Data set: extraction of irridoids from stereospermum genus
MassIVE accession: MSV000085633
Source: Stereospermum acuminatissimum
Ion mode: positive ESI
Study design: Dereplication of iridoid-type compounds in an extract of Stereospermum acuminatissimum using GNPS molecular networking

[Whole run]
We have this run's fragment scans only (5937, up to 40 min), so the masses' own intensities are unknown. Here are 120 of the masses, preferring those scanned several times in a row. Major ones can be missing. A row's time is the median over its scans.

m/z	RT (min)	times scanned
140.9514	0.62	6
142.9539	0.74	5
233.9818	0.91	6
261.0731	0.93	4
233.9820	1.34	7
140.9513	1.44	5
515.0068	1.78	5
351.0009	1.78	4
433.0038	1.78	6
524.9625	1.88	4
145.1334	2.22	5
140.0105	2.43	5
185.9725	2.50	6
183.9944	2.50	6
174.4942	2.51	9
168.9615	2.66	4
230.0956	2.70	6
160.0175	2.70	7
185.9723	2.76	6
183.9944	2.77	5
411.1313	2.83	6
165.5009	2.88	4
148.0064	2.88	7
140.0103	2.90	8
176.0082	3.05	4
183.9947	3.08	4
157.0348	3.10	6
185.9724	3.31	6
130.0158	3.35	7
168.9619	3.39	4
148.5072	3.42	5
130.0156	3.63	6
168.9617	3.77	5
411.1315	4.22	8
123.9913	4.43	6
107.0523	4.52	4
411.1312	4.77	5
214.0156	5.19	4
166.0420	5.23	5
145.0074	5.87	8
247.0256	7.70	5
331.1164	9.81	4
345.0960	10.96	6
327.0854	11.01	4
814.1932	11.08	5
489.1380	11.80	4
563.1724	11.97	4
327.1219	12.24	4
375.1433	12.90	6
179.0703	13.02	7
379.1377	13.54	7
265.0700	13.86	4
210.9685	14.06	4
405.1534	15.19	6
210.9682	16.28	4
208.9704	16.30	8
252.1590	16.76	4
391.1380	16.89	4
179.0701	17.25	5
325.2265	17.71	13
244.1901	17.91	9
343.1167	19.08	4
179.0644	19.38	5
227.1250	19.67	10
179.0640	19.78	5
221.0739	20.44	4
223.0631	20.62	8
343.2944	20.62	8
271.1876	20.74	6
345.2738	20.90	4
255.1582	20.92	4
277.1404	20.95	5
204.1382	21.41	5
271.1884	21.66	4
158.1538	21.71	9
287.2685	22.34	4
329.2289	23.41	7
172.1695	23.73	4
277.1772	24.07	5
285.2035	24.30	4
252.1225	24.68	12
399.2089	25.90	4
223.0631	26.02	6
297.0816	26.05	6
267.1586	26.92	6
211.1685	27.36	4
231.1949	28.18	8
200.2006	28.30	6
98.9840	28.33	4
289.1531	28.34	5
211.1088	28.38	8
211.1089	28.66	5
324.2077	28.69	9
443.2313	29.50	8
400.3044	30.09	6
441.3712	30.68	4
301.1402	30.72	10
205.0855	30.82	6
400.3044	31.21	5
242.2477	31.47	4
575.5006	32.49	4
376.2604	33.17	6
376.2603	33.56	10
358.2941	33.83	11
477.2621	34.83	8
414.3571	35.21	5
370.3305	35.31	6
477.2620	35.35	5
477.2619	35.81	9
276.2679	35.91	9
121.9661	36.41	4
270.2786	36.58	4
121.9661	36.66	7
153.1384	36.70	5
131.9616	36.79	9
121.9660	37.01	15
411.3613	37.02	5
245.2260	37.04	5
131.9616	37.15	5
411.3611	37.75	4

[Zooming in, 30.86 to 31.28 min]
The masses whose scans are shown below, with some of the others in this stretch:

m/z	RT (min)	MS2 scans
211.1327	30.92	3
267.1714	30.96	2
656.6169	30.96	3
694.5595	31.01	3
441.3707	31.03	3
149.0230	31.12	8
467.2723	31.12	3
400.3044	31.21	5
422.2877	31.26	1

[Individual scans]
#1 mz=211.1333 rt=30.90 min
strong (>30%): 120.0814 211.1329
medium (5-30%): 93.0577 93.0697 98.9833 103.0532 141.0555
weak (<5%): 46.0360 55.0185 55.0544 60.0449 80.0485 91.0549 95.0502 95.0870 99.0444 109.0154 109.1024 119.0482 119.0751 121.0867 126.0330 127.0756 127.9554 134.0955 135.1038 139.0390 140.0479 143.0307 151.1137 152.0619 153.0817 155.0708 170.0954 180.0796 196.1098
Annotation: Mass differences fit C4H8 to 155.0708. Fragments with one fitting formula: 155.0708 C8H11O3+, 139.0390 C7H7O3+, 99.0444 C5H7O2+, 93.0697 C7H9+, 55.0544 C4H7+.

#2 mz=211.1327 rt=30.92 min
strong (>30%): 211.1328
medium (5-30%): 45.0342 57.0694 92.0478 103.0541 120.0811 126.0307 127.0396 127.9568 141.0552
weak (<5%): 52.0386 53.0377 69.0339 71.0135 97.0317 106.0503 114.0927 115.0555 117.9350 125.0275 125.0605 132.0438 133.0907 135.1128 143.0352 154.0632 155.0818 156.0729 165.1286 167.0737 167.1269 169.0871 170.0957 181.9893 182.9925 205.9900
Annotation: Mass differences fit C3H6 to 169.0871, CH2O2 to 165.1286. Fragments with one fitting formula: 155.0818 C7H11N2O2+, 141.0552 C7H9O3+, 127.0396 C6H7O3+, 69.0339 C4H5O+, 57.0694 C4H9+.

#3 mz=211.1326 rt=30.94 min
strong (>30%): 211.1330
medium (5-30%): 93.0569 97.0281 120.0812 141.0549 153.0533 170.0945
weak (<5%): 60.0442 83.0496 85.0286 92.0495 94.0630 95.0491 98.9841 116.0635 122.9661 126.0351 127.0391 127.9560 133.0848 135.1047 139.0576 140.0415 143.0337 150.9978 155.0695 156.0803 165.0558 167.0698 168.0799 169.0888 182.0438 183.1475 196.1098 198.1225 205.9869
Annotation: Fragments with one fitting formula: 141.0549 C7H9O3+, 127.0391 C6H7O3+, 97.0281 C5H5O2+, 95.0491 C6H7O+, 85.0286 C4H5O2+.

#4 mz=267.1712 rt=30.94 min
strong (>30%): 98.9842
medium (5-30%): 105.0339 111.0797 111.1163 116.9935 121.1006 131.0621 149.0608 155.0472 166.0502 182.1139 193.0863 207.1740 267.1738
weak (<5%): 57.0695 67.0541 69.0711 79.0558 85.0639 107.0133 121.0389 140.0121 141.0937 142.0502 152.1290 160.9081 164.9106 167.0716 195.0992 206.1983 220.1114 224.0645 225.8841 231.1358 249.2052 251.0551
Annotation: Fragments: 155.0472 C4H12O4P+, 111.0797 C7H11O+, 98.9842 H4O4P+. Tentatively Tributyl phosphate, CCCCOP(=O)(OCCCC)OCCCC (C12H27O4P, [M+H]+). Class: Organic phosphoric acids and derivatives.
Candidates for C12H27O4P [M+H]+, with the chance of each: Tributyl phosphate, CCCCOP(=O)(OCCCC)OCCCC, p=56% | Triisobutyl phosphate, CC(C)COP(=O)(OCC(C)C)OCC(C)C, p=7% | not listed, p=37%

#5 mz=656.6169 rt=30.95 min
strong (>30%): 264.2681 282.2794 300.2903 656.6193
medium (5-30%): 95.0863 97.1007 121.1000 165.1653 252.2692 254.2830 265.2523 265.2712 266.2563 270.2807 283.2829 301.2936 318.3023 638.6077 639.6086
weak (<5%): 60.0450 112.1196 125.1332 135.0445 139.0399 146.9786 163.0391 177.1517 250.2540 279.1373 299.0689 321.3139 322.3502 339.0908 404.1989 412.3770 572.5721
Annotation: C40H82NO5+; most likely C40H81NO5 as [M+H]+. No structure assigned. Class: Sphingolipids.

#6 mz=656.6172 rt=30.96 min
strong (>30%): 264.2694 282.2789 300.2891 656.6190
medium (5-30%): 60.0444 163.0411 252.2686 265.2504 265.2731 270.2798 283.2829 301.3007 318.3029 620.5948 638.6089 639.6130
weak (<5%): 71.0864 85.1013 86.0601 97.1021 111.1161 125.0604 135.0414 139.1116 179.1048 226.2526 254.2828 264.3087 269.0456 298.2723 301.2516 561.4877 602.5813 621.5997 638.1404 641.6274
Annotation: Fragments: 638.6089 C40H80NO4+, 300.2891 C18H38NO2+, 282.2789 C18H36NO+, 264.2694 C18H34N+, 252.2686 C17H34N+, 60.0444 C2H6NO+. C40H82NO5+; most likely C40H81NO5 as [M+H]+. No structure assigned.

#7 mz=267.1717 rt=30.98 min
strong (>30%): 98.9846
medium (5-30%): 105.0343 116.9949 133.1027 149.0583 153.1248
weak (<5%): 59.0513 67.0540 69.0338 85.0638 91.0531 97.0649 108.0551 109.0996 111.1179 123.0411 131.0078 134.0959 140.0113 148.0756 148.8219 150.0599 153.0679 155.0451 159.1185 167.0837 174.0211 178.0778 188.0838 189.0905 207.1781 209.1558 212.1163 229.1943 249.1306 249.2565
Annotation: C12H28O4P+; most likely C12H27O4P as [M+H]+. No structure assigned.
Candidates for C12H27O4P [M+H]+, with the chance of each: Tributyl phosphate, CCCCOP(=O)(OCCCC)OCCCC, p=32% | Triisobutyl phosphate, CC(C)COP(=O)(OCC(C)C)OCC(C)C, p=8% | not listed, p=60%

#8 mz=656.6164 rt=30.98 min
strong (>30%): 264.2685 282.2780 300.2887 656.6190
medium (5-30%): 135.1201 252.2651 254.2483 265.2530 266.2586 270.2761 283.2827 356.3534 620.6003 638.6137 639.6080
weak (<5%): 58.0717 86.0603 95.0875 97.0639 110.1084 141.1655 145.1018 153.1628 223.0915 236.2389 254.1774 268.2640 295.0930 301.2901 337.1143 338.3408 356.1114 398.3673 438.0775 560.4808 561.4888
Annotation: The ion is C40H82NO5+.

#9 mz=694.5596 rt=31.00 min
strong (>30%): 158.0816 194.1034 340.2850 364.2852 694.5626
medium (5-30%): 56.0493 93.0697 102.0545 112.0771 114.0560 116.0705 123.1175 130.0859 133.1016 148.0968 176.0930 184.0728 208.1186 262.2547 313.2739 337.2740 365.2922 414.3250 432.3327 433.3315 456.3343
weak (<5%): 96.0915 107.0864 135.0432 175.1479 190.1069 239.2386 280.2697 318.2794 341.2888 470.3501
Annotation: Fragments with one fitting formula: 158.0816 C7H12NO3+, 148.0968 C6H14NO3+, 130.0859 C6H12NO2+, 116.0705 C5H10NO2+, 56.0493 C3H6N+.

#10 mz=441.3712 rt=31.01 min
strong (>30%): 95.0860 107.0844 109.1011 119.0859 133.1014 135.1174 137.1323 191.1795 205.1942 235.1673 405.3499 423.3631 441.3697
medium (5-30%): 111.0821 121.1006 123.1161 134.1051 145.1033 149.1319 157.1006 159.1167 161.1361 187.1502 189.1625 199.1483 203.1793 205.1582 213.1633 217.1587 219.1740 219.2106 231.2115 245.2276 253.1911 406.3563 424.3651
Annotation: Mass differences fit H2O to 423.3631. Fragments with one fitting formula: 137.1323 C10H17+, 135.1174 C10H15+, 119.0859 C9H11+, 109.1011 C8H13+, 95.0860 C7H11+.

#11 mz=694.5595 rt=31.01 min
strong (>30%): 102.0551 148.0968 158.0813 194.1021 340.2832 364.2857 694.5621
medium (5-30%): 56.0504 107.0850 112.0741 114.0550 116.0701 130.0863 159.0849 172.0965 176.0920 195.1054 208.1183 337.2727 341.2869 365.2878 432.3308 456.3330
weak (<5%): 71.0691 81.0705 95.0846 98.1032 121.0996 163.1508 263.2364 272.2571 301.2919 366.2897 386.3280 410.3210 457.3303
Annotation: Fragments with one fitting formula: 172.0965 C8H14NO3+, 158.0813 C7H12NO3+, 148.0968 C6H14NO3+, 114.0550 C5H8NO2+, 102.0551 C4H8NO2+.

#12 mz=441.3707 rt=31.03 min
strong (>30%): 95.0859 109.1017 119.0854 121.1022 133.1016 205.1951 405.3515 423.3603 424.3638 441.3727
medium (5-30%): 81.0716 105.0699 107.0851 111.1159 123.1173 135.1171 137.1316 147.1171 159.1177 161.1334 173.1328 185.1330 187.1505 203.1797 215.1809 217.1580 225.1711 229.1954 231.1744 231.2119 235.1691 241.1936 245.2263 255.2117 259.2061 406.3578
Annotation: Mass differences fit 2 H2O to 405.3515. Fragment formulas: 405.3515 C30H45+, 205.1951 C15H25+, 133.1016 C10H13+, 119.0854 C9H11+, 109.1017 C8H13+, 95.0859 C7H11+. C30H49O2+; most likely C30H48O2 as [M+H]+. No structure assigned. Class: Prenol lipids.

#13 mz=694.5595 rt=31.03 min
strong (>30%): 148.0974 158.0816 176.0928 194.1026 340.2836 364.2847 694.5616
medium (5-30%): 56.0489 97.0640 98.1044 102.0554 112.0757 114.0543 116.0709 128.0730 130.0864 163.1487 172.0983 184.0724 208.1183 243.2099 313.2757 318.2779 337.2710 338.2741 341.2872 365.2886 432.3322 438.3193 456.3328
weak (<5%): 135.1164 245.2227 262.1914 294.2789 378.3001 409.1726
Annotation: Fragments with one fitting formula: 158.0816 C7H12NO3+, 148.0974 C6H14NO3+, 130.0864 C6H12NO2+, 112.0757 C6H10NO+, 102.0554 C4H8NO2+.

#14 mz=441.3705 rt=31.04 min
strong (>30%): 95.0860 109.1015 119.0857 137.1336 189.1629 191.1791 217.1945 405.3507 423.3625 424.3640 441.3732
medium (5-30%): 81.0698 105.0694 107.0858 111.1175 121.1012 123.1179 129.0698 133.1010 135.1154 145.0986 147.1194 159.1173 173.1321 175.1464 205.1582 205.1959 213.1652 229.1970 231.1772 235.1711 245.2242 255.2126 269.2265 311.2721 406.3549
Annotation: Mass differences fit H2O to 423.3625, 2 H2O to 405.3507. C30H49O2+; most likely C30H48O2 as [M+H]+. No structure assigned. Class: Prenol lipids.
Candidates for C30H48O2 [M+H]+, with the chance of each: Soyaspongenol C, CC1(C)C=CC2(C)CCC3(C)C(=CCC4C5(C)CCC(O)C(C)(CO)C5CCC43C)C2C1, p=4% | Daturaolone, CC1(C)CCC2(C)CCC3(C)C(=CCC4C5(C)CCC(=O)C(C)(C)C5C(O)CC43C)C2C1, p=4% | CC1(C)CCC2(C)CCC3(C)C(=CC=C4C5(C)CC(O)C(O)C(C)(C)C5CCC43C)C2C1, p=3% | not listed, p=89%

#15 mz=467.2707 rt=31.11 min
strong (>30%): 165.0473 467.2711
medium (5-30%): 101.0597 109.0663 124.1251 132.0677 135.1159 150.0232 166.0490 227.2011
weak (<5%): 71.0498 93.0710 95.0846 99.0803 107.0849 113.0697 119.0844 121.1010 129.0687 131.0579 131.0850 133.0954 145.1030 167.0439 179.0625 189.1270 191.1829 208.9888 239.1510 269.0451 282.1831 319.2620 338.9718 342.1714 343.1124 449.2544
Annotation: Best ion formula, uncertain: C28H39N2O2S+.
Candidates for C28H38N2O2S [M+H]+, with the chance of each: CC12CCC(O)CC1CCC1C2CCC2(C)C(C(=O)CSc3nc4ccccc4[nH]3)CCC12, p=4% | C=C(C)C(C)=Cc1cnc(SCC(=O)C2CCC(C)C2(C)CCCC2(C)C=CC(=O)C=C2)[nH]1, p=4% | CCC(C)(C)c1ccc(OCCCC(=O)Nc2ccc3nc(C)sc3c2)c(C(C)(C)CC)c1, p=3% | not listed, p=89%

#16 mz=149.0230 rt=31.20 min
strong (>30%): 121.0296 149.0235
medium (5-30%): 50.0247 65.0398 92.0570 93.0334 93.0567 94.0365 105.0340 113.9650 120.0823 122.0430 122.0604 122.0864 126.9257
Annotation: Mass differences fit CO to 121.0296, CO2 to 105.0340. Fragments with one fitting formula: 93.0334 C6H5O+.

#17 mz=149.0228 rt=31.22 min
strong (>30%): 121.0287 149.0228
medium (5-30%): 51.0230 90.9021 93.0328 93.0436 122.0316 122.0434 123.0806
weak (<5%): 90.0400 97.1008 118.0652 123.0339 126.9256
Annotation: The ion is C8H5O3+.

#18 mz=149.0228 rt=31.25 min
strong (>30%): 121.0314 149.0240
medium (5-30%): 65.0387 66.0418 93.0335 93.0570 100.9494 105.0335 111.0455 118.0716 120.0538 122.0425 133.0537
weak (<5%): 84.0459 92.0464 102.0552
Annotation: Mass differences fit CO2 to 105.0335. Peaks explained: 105.0335 C7H5O+, 93.0335 C6H5O+, 65.0387 C5H5+. The ion is C8H5O3+.

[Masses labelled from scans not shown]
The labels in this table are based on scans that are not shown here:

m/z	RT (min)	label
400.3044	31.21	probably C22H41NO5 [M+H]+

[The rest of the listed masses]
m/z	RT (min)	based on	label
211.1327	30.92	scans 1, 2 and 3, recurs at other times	not assigned (perhaps background, or a peak's tail)
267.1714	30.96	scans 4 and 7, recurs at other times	tentatively Tributyl phosphate, C12H27O4P [M+H]+, usually a lab contaminant (perhaps background, or a peak's tail)
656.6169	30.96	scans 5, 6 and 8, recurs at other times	probably C40H81NO5 [M+H]+ (perhaps background, or a peak's tail)
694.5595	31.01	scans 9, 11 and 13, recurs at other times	not assigned (perhaps background, or a peak's tail)
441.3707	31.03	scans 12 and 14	probably C30H48O2 [M+H]+
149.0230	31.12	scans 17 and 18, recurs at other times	C8H5O3+ (perhaps background, or a peak's tail)
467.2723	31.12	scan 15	tentatively C28H39N2O2S+
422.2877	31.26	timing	probably [M+Na]+ of the molecule that gives 400.3044 (C22H41NO5)

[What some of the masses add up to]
- At 31.21 min, 2 masses probably come from one molecule, C22H41NO5: 400.3044 [M+H]+ and 422.2877 [M+Na]+.